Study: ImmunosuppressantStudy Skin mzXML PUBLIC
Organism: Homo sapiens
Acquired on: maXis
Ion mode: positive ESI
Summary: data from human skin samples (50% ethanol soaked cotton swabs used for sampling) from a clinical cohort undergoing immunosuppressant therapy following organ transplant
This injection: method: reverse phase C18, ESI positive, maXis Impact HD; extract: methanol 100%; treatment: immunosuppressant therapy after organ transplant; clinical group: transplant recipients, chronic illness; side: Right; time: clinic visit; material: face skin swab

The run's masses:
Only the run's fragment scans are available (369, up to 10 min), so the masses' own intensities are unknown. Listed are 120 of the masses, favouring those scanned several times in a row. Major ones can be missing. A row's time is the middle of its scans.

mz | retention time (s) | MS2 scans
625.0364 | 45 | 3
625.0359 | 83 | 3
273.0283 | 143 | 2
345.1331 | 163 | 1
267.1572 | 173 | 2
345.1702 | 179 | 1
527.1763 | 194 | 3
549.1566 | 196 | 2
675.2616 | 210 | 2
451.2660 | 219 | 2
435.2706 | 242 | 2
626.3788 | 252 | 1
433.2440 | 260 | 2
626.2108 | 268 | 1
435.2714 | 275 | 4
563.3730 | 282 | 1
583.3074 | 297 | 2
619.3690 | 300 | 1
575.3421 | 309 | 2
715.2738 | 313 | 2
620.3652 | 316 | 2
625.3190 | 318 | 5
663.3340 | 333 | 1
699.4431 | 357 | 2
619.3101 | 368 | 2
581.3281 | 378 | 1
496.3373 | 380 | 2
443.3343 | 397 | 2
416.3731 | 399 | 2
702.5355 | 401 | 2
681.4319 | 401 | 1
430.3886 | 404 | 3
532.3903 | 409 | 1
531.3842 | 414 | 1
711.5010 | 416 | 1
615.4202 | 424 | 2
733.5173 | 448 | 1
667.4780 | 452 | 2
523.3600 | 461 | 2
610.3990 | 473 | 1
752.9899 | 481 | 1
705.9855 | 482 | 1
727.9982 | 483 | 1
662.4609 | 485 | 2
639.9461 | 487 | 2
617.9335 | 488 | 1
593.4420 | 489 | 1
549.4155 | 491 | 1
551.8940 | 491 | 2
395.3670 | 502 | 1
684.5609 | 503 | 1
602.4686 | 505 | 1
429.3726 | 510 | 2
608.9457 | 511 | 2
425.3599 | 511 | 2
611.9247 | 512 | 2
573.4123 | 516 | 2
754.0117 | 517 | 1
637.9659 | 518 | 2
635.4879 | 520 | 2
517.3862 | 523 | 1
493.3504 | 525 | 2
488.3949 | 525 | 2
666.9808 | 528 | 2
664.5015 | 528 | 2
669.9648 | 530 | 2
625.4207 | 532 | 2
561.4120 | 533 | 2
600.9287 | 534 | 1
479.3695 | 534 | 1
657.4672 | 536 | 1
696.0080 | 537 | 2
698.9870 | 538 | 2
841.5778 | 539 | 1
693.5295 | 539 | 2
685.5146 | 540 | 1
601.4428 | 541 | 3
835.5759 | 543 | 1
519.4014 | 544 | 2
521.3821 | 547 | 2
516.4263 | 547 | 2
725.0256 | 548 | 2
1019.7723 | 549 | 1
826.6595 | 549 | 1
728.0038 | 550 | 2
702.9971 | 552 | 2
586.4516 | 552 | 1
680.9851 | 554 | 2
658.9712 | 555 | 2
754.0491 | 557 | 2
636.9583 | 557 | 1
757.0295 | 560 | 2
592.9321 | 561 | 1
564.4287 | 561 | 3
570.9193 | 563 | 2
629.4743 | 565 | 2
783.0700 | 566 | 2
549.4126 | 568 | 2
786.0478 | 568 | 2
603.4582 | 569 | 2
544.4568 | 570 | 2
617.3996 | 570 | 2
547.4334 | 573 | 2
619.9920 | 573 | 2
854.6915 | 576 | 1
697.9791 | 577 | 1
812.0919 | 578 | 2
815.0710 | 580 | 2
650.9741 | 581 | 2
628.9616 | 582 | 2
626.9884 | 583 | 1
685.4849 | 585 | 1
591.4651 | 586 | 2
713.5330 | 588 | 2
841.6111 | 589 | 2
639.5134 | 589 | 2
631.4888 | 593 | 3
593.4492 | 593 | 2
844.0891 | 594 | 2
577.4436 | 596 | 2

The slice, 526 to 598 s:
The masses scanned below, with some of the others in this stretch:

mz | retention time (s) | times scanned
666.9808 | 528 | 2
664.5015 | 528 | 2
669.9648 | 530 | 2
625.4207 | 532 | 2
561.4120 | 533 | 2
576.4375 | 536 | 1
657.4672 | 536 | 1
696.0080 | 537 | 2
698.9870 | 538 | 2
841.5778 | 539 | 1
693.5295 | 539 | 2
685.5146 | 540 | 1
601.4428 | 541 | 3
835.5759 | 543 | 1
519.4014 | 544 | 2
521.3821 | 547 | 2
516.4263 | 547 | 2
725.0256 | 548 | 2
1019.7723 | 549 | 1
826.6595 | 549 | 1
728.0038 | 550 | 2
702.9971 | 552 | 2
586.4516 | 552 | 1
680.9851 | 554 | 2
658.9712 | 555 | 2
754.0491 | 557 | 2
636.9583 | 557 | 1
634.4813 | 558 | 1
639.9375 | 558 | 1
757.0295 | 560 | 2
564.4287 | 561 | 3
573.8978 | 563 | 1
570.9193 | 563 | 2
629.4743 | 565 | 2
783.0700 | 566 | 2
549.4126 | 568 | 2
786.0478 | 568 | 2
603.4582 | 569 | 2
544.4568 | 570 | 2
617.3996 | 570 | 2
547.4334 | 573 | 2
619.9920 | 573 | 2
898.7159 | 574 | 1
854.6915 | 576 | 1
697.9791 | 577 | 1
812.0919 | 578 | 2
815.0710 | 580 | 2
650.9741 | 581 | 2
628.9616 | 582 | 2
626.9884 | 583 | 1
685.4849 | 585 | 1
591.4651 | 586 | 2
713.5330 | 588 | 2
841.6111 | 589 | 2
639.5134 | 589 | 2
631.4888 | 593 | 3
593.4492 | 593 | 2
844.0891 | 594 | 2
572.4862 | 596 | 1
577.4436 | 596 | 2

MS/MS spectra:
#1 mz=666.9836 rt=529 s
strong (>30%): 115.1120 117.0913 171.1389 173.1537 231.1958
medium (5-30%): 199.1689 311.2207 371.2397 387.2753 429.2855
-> Low-mass fragments fit 171.1389 C10H19O2+.

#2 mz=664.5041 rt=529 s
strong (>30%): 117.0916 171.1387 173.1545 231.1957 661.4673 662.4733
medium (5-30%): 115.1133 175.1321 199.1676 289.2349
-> Low-mass fragments fit 173.1545 C10H21O2+, 171.1387 C10H19O2+, 117.0916 C6H13O2+.

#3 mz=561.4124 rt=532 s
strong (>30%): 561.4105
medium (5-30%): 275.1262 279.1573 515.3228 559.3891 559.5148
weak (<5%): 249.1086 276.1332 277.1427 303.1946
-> Best ion formula, uncertain: C32H58NaO6+. Another ion of the same compound would help confirm this.

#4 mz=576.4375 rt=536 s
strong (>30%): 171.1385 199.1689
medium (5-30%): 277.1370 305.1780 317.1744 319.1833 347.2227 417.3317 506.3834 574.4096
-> Low-mass fragments fit 171.1385 C10H19O2+.

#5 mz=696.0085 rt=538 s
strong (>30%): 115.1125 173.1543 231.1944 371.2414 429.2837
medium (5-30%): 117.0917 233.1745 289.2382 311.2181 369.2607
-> Low-mass fragments fit 173.1543 C10H21O2+, 117.0917 C6H13O2+, 115.1125 C7H15O+.

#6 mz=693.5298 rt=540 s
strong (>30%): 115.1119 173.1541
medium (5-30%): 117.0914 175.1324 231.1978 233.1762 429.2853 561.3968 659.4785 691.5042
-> Low-mass fragments fit 173.1541 C10H21O2+, 117.0914 C6H13O2+.

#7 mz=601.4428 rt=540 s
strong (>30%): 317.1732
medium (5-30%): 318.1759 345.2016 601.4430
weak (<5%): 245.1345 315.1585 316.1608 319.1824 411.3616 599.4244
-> Best ion formula, uncertain: C37H61O6+. A better scan would help confirm this.
Annotated peaks:
m/z 317.1732 C19H25O4+
m/z 601.4430 C37H61O6+ precursor

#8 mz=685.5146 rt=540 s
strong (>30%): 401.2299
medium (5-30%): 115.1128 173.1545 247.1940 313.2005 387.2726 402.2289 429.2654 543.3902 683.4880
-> Formula candidates: C41H69N2O6+, score 0.14. Low-mass fragments fit 173.1545 C10H21O2+, 115.1128 C7H15O+.

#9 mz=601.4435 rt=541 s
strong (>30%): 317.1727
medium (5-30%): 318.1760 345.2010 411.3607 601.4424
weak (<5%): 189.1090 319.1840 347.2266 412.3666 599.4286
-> Best ion formula, uncertain: C37H61O6+. A better scan would help confirm this.

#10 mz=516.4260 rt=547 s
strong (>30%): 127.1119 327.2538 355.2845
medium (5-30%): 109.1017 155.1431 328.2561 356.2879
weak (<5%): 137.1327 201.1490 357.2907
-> Likely formula C29H54O6 ([M+NH4]+, ion C29H58NO6+).
Annotated peaks:
m/z 109.1017 C8H13+
m/z 127.1119 C8H15O+
m/z 155.1431 C10H19O+
m/z 327.2538 C19H35O4+ loss of C10H23NO2
m/z 355.2845 C21H39O4+ loss of C8H19NO2

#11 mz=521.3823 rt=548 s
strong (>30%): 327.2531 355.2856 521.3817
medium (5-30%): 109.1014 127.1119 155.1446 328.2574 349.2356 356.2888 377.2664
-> Comes out with scan 10, and together they fit one molecule, C29H54O6, as [M+NH4]+ there and [M+Na]+ here. So this ion is probably C29H54NaO6+.
Annotated peaks:
m/z 109.1014 C8H13+
m/z 127.1119 C8H15O+
m/z 327.2531 C19H35O4+ loss of C10H19NaO2
m/z 349.2356 C19H34NaO4+ loss of C10H20O2
m/z 355.2856 C21H39O4+ loss of C8H15NaO2
m/z 377.2664 C21H38NaO4+ loss of C8H16O2
m/z 521.3817 C29H54NaO6+ precursor

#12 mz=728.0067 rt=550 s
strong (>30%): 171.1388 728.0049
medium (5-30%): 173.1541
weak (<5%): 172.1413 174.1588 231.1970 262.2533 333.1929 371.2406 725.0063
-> Low-mass fragments fit 173.1541 C10H21O2+, 171.1388 C10H19O2+.

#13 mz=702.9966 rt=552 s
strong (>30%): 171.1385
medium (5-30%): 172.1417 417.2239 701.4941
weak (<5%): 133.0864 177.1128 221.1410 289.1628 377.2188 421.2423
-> Formula candidates: C20H23BrF3O19+, score 1.00. If right, neutral C20H22BrF3O19, [M+H]+. Low-mass fragments fit 171.1385 C10H19O2+.

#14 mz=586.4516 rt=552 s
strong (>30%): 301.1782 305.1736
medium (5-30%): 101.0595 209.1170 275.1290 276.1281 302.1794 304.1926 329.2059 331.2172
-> Unassigned.

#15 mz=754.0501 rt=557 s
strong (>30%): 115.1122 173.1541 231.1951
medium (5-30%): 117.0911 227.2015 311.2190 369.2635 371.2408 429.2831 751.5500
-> Low-mass fragments fit 173.1541 C10H21O2+, 115.1122 C7H15O+.

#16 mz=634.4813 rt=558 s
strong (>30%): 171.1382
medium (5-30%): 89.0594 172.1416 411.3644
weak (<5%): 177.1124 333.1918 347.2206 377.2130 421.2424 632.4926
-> Formula candidates: C41H64NO4+, score 0.25. Low-mass fragments fit 89.0594 C4H9O2+.

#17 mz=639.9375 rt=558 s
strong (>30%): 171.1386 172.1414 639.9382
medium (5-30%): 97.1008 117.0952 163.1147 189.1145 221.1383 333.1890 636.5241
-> Low-mass fragments fit 171.1386 C10H19O2+, 97.1008 C7H13+.

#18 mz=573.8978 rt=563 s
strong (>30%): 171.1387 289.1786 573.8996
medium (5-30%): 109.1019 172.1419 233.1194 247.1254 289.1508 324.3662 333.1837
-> Low-mass fragments fit 171.1387 C10H19O2+, 109.1019 C8H13+.

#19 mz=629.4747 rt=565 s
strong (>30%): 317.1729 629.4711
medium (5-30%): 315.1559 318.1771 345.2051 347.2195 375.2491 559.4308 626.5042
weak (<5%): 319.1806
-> Best ion formula, uncertain: C37H66NaO6+. Another ion of the same compound would help confirm this.
Annotated peaks:
m/z 315.1559 C17H24NaO4+
m/z 375.2491 C21H36NaO4+
m/z 559.4308 C33H60NaO5+ loss of C4H6O
m/z 629.4711 C37H66NaO6+ precursor

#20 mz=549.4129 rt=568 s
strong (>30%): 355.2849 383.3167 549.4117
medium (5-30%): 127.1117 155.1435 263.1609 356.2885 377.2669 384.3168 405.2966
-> Likely formula C31H58O6 ([M+Na]+, ion C31H58NaO6+).
Annotated peaks:
m/z 127.1117 C8H15O+
m/z 155.1435 C10H19O+
m/z 263.1609 C14H24NaO3+
m/z 355.2849 C21H39O4+ loss of C10H19NaO2
m/z 377.2669 C21H38NaO4+ loss of C10H20O2
m/z 383.3167 C23H43O4+ loss of C8H15NaO2
m/z 405.2966 C23H42NaO4+ loss of C8H16O2
m/z 549.4117 C31H58NaO6+ precursor

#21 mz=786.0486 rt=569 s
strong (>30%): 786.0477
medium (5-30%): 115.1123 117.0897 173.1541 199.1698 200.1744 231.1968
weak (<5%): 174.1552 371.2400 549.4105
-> Low-mass fragments fit 173.1541 C10H21O2+, 115.1123 C7H15O+.

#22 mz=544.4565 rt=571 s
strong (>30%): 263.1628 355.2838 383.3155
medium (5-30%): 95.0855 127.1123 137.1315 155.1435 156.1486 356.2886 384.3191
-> Appears at about the same time as scan 20, and the two masses fit one molecule, C31H58O6, as [M+Na]+ there and [M+NH4]+ here. That would make the ion C31H62NO6+.
Annotated peaks:
m/z 95.0855 C7H11+
m/z 127.1123 C8H15O+
m/z 155.1435 C10H19O+
m/z 263.1628 C16H23O3+
m/z 355.2838 C21H39O4+ loss of C10H23NO2
m/z 383.3155 C23H43O4+ loss of C8H19NO2

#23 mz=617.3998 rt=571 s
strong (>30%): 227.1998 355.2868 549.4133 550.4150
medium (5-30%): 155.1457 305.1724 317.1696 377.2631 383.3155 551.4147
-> Not annotated.

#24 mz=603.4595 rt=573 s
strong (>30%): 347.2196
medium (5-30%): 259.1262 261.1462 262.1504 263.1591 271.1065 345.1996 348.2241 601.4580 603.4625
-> Best ion formula, uncertain: C35H64NaO6+.
Annotated peaks:
m/z 261.1462 C14H22NaO3+
m/z 347.2196 C19H32NaO4+
m/z 603.4625 C35H64NaO6+ precursor

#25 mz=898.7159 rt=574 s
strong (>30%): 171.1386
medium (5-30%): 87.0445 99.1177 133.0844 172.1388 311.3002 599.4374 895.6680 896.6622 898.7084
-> Low-mass fragments fit 171.1386 C10H19O2+, 99.1177 C7H15+, 87.0445 C4H7O2+.

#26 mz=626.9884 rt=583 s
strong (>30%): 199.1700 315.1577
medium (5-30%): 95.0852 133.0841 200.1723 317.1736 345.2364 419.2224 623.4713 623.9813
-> Low-mass fragments fit 95.0852 C7H11+.

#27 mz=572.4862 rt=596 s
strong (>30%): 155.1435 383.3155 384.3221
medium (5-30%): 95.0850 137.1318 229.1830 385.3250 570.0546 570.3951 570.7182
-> Lipid: TG 30:0 (C33H62O6, [M+NH4]+).
Annotated peaks:
m/z 95.0850 C7H11+
m/z 137.1318 C10H17+
m/z 155.1435 C10H19O+
m/z 229.1830 C16H23N+•
m/z 383.3155 C23H43O4+ loss of C10H23NO2

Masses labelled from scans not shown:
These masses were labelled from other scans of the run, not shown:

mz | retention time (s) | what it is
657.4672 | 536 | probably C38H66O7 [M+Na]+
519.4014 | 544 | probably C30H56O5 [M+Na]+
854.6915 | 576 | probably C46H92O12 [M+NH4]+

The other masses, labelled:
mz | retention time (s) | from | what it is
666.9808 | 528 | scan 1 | unlabelled
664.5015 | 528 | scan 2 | unlabelled
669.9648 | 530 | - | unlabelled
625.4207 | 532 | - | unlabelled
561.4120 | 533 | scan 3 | tentatively C32H58NaO6+
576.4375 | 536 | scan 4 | unlabelled
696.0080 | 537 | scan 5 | unlabelled
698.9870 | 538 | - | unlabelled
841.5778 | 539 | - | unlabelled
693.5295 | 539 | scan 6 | unlabelled
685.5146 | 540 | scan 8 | unlabelled
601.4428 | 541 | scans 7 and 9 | tentatively C37H61O6+
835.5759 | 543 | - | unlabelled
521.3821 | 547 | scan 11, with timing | probably [M+Na]+ of the molecule that gives 516.4263 (C29H54O6)
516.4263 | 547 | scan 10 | probably C29H54O6 [M+NH4]+
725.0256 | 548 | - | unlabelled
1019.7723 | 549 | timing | probably [2M+Na]+ of the molecule that gives 516.4263 (C29H54O6)
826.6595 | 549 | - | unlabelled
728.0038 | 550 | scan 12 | unlabelled
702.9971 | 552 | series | probably a PEG-type polymer or detergent, in a series with steps of C2H4O
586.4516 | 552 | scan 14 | unlabelled
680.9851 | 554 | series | probably a PEG-type polymer or detergent, in a series with steps of C2H4O
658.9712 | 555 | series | probably a PEG-type polymer or detergent, in a series with steps of C2H4O
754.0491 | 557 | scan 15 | unlabelled
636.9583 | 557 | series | probably a PEG-type polymer or detergent, in a series with steps of C2H4O
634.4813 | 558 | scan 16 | unlabelled
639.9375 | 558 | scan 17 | unlabelled
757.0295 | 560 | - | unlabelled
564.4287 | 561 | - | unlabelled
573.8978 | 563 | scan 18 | unlabelled
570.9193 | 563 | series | probably a PEG-type polymer or detergent, in a series with steps of C2H4O
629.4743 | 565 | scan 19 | tentatively C37H66NaO6+
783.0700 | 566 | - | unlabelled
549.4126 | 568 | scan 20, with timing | probably [M+Na]+ of the molecule that gives 544.4568 (C31H58O6)
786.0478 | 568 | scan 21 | unlabelled
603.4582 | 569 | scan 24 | tentatively C35H64NaO6+
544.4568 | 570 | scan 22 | probably C31H58O6 [M+NH4]+
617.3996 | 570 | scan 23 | unlabelled
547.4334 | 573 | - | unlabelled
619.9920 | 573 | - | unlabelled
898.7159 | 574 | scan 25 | unlabelled
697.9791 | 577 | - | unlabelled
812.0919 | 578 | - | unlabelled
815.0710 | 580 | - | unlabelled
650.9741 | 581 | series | probably a PEG-type polymer or detergent, in a series with steps of C2H4O
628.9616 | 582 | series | probably a PEG-type polymer or detergent, in a series with steps of C2H4O
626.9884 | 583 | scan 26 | unlabelled
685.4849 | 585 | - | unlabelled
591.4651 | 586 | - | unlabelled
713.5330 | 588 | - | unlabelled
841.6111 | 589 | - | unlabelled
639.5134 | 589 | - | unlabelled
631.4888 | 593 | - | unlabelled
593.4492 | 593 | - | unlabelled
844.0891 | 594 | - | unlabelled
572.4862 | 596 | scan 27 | TG 30:0, C33H62O6 [M+NH4]+
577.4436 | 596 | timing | probably [M+Na]+ of the molecule that gives 572.4862 (TG 30:0)

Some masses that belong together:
- At 547 s, 3 masses probably come from one molecule, C29H54O6: 516.4263 [M+NH4]+, 521.3821 [M+Na]+ and 1019.7723 [2M+Na]+.
- At 570 s, 2 masses probably come from one molecule, C31H58O6: 544.4568 [M+NH4]+ and 549.4126 [M+Na]+.
- At 596 s, 2 masses probably come from one molecule, TG 30:0 (C33H62O6): 572.4862 [M+NH4]+ and 577.4436 [M+Na]+.